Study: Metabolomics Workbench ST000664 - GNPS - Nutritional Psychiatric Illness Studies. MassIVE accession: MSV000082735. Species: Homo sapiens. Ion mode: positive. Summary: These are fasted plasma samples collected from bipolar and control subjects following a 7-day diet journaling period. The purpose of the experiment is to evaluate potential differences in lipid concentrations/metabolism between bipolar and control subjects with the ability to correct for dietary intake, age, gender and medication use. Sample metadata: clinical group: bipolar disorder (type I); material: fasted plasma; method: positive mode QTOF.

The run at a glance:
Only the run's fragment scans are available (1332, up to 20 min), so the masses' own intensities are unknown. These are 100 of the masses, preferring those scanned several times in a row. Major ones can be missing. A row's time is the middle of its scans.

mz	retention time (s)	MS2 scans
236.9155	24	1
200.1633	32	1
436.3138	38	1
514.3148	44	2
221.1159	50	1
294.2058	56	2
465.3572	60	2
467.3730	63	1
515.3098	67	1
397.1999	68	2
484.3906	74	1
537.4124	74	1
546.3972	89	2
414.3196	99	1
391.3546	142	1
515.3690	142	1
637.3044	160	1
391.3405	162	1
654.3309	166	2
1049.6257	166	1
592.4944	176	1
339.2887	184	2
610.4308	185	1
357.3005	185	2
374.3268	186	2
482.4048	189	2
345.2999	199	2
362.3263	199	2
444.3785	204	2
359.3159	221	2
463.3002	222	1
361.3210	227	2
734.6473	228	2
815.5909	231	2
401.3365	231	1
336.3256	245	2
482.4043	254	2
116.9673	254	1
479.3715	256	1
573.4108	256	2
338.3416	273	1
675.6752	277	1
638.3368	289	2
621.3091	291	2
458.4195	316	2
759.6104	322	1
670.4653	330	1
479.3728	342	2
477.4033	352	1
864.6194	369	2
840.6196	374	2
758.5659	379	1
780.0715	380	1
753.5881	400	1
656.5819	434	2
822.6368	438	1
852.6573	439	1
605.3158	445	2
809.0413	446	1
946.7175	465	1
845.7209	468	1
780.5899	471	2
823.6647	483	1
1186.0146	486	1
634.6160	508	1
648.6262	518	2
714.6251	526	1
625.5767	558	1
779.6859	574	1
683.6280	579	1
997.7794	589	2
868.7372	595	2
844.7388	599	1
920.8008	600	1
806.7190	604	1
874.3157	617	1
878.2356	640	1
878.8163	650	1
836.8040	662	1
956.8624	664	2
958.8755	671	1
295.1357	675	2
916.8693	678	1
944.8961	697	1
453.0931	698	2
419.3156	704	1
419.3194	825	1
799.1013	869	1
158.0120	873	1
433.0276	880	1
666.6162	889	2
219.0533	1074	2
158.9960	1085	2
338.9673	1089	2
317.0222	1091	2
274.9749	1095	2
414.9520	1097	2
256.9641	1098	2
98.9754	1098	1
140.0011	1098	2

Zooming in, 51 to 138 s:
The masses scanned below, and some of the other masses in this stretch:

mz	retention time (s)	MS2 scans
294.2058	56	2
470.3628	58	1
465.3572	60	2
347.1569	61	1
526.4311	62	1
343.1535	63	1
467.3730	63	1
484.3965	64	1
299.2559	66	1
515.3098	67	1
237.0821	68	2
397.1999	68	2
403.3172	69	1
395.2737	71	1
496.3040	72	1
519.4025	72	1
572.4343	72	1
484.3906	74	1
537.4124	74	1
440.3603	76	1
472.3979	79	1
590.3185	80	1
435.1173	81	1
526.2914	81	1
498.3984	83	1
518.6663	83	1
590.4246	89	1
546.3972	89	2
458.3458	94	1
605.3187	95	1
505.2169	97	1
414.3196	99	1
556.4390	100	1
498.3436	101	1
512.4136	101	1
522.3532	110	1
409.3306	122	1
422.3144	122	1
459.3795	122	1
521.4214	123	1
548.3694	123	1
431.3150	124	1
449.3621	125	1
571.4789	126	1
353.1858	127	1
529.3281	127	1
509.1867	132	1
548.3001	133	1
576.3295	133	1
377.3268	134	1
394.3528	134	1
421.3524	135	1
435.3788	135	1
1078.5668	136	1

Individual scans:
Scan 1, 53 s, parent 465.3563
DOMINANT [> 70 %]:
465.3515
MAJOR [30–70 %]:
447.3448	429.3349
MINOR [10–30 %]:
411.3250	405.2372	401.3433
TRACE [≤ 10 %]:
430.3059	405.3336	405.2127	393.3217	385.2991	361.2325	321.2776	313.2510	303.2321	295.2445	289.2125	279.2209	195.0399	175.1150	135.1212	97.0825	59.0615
Losses from the precursor: 2 H2O to 429.3349, 3 H2O to 411.3250, CH2O2 + H2O to 401.3433. Low-mass fragments fit 59.0615 C2H7N2+.

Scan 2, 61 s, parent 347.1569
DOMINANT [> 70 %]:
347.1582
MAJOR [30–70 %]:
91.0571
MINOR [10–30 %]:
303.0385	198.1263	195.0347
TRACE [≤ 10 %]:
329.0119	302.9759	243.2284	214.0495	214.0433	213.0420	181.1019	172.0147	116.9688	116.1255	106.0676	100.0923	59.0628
Ion formula C22H23N2S+; adduct and structure open. A better scan would help confirm this.

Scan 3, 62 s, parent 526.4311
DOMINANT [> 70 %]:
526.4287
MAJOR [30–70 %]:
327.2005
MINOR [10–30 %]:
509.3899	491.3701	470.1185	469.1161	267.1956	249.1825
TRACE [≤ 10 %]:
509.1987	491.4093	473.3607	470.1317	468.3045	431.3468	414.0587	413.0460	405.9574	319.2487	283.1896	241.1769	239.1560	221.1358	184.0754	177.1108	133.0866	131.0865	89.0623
Ion formula C27H60NO8+; adduct and structure open. A better scan would help confirm this.

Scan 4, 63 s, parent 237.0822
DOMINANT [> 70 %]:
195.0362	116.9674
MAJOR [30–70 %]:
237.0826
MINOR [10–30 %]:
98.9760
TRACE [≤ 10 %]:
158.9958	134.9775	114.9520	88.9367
Reads as inorganic or metal-containing ion. Estimated probability 0.93.

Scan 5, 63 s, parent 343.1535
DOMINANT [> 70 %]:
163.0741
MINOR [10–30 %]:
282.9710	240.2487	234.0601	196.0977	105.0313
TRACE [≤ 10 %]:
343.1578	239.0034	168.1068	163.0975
[M+H]+ of C20H22O5; best candidate, uncertain: Di(propylene glycol) dibenzoate, CC(COCC(C)OC(=O)c1ccccc1)OC(=O)c1ccccc1.

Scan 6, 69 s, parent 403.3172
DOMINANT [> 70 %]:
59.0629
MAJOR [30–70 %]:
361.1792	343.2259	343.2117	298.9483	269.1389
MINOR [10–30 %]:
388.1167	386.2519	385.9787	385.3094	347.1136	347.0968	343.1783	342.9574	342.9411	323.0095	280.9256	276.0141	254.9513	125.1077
Losses from the precursor: H2O to 385.3094. Low-mass fragments fit 125.1077 C7H13N2+.

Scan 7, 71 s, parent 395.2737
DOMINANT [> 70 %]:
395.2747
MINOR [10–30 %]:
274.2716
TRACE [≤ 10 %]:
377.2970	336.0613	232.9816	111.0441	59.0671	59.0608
Ion formula probably C21H40NaO5+. Another ion of the same compound would help confirm this.

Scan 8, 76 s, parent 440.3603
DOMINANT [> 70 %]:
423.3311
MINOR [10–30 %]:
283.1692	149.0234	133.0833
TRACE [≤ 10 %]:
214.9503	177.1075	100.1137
Unassigned.

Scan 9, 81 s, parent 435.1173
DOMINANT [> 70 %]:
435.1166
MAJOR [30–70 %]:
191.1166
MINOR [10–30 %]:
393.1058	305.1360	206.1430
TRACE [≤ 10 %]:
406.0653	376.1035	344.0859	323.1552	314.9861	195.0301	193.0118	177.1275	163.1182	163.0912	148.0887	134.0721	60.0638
[M+H]+ of C18H19ClN6O5, probably CCN(CC)c1ccc(N=Nc2c(Cl)cc([N+](=O)[O-])cc2[N+](=O)[O-])c(NC(C)=O)c1. Estimated probability 0.74. Class: Benzene and substituted derivatives.
Chance of each structure for C18H19ClN6O5 [M+H]+:
CCN(CC)c1ccc(N=Nc2c(Cl)cc([N+](=O)[O-])cc2[N+](=O)[O-])c(NC(C)=O)c1 0.74
not listed 0.26
Assigned peaks:
m/z 435.1166 C18H20ClN6O5+ precursor
m/z 393.1058 C16H18ClN6O4+ (C2H2O lost)
m/z 305.1360 C13H17N6O3+
m/z 177.1275 C12H17O+

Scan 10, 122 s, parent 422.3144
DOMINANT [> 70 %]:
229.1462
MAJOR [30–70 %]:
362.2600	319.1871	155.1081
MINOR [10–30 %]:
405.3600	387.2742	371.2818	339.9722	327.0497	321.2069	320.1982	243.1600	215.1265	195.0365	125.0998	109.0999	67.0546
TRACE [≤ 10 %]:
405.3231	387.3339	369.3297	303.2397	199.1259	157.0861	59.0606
Low-mass fragments fit 155.1081 C9H15O2+, 67.0546 C5H7+.

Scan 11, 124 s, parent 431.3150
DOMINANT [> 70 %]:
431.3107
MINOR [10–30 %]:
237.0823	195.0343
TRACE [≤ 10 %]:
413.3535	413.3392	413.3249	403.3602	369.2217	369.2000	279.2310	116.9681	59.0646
Ion formula probably C25H44NaO4+. Another ion of the same compound would help confirm this.

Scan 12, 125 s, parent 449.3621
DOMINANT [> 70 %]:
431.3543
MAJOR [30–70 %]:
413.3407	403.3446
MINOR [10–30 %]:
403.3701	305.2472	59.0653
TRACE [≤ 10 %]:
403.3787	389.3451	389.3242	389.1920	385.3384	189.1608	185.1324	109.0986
Losses from the precursor: H2O to 431.3543, 2 H2O to 413.3407.

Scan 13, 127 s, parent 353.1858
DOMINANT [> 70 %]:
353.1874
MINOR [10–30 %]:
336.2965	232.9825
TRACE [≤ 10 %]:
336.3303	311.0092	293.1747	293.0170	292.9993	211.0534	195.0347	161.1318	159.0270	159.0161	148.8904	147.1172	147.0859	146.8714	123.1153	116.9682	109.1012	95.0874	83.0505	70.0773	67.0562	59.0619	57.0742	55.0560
Low-mass fragments fit 147.1172 C11H15+, 109.1012 C8H13+, 83.0505 C5H7O+.

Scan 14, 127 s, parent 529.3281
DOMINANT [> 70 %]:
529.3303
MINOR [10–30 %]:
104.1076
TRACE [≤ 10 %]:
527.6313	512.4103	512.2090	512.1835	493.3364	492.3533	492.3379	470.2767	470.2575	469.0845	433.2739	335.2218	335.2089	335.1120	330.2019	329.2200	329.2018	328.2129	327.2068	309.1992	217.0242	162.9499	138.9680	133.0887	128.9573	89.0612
Losses from the precursor: C3H9N to 470.2575. Low-mass fragments fit 104.1076 C5H14NO+, 89.0612 C4H9O2+. Often a marker: 104.1076 (choline); isomers are possible.

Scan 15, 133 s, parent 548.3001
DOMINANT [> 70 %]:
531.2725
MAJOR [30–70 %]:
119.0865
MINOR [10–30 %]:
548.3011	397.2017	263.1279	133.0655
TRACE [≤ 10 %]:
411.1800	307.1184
Ion C33H42NO6+, likely [M+NH4]+ of C33H38O6; structure open. Estimated probability 0.90.
Assigned peaks:
m/z 548.3011 C33H42NO6+ precursor
m/z 531.2725 C33H39O6+ (NH3 lost)
m/z 411.1800 C24H27O6+
m/z 397.2017 C24H29O5+
m/z 307.1184 C16H19O6+
m/z 263.1279 C15H19O4+
m/z 133.0655 C9H9O+
m/z 119.0865 C9H11+

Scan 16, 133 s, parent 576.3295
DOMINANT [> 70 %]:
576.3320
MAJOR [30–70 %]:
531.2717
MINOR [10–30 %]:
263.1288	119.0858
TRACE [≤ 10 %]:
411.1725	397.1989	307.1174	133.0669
Losses from the precursor: C2H7N to 531.2717. Low-mass fragments fit 119.0858 C9H11+.

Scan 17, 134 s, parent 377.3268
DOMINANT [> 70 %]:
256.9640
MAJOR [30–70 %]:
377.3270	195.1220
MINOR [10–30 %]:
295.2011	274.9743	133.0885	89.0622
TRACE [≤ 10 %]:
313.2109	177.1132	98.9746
Ion formula probably C21H45O5+. Some main peaks are unassigned, so the spectrum may be mixed.

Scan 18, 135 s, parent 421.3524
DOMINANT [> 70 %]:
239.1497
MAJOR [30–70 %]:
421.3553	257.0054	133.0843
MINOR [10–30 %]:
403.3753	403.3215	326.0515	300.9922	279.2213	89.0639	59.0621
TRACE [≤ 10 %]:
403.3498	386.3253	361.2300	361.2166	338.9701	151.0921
Ion formula probably C23H49O6+. A better scan would help confirm this.

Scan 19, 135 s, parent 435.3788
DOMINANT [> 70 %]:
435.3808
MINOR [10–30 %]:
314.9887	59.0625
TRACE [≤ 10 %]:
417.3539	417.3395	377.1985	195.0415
Ion formula C23H51N2O5+; adduct and structure open. Another ion of the same compound would help confirm this.

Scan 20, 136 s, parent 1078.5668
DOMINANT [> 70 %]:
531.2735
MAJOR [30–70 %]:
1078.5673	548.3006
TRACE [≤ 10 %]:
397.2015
Appears at about the same time as scan 15, and together they fit one molecule, C33H38O6, as [M+NH4]+ there and [2M+NH4]+ here. That would make the ion C66H80NO12+.

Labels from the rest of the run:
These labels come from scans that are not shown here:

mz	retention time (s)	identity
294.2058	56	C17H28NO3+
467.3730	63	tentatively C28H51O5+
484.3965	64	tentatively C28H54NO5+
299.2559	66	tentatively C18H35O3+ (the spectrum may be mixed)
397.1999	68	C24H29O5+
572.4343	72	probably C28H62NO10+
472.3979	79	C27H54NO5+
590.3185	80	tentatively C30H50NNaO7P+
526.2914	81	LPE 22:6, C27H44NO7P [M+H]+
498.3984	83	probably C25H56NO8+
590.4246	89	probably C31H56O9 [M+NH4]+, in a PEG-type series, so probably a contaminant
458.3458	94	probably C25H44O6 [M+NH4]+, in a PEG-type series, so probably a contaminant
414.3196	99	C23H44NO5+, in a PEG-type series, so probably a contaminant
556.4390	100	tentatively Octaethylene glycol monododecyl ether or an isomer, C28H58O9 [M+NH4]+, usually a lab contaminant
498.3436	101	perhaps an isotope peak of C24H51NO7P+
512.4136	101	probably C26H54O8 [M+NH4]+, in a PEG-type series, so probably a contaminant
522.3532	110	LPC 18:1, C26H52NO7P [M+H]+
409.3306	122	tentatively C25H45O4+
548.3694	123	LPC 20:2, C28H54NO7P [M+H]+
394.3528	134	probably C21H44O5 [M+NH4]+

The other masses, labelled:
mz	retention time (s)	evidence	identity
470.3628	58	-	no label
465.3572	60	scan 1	no label
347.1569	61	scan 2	probably C22H23N2S+
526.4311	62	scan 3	probably C27H60NO8+
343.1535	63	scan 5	tentatively Di(propylene glycol) dibenzoate, C20H22O5 [M+H]+, usually a lab contaminant
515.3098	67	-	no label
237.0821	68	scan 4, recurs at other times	probably an inorganic or metal-containing ion (perhaps background, or a peak's tail)
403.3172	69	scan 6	no label
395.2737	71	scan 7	tentatively C21H40NaO5+
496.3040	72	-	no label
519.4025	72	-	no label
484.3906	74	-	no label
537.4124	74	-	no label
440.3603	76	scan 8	no label
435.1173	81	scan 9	likely CCN(CC)c1ccc(N=Nc2c(Cl)cc([N+](=O)[O-])cc2[N+](=O)[O-])c(NC(C)=O)c1, C18H19ClN6O5 [M+H]+, usually a lab contaminant
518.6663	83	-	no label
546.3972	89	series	likely an ethoxylated polymer, in a series with steps of C2H4O
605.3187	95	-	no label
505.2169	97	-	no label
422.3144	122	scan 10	no label
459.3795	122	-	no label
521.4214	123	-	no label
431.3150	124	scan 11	tentatively C25H44NaO4+
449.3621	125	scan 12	no label
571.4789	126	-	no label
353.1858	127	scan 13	no label
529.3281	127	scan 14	no label
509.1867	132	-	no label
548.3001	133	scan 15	probably C33H38O6 [M+NH4]+
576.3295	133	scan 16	no label
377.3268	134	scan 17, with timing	probably [M+H]+ of the molecule that gives 394.3528 (C21H44O5)
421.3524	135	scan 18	tentatively C23H49O6+
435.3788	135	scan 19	probably C23H51N2O5+
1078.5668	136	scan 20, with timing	probably [2M+NH4]+ of the molecule that gives 548.3001 (C33H38O6)

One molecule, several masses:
- At 133 s, 2 masses probably come from one molecule, C33H38O6: 548.3001 [M+NH4]+ and 1078.5668 [2M+NH4]+.
- At 134 s, 2 masses probably come from one molecule, C21H44O5: 394.3528 [M+NH4]+ and 377.3268 [M+H]+.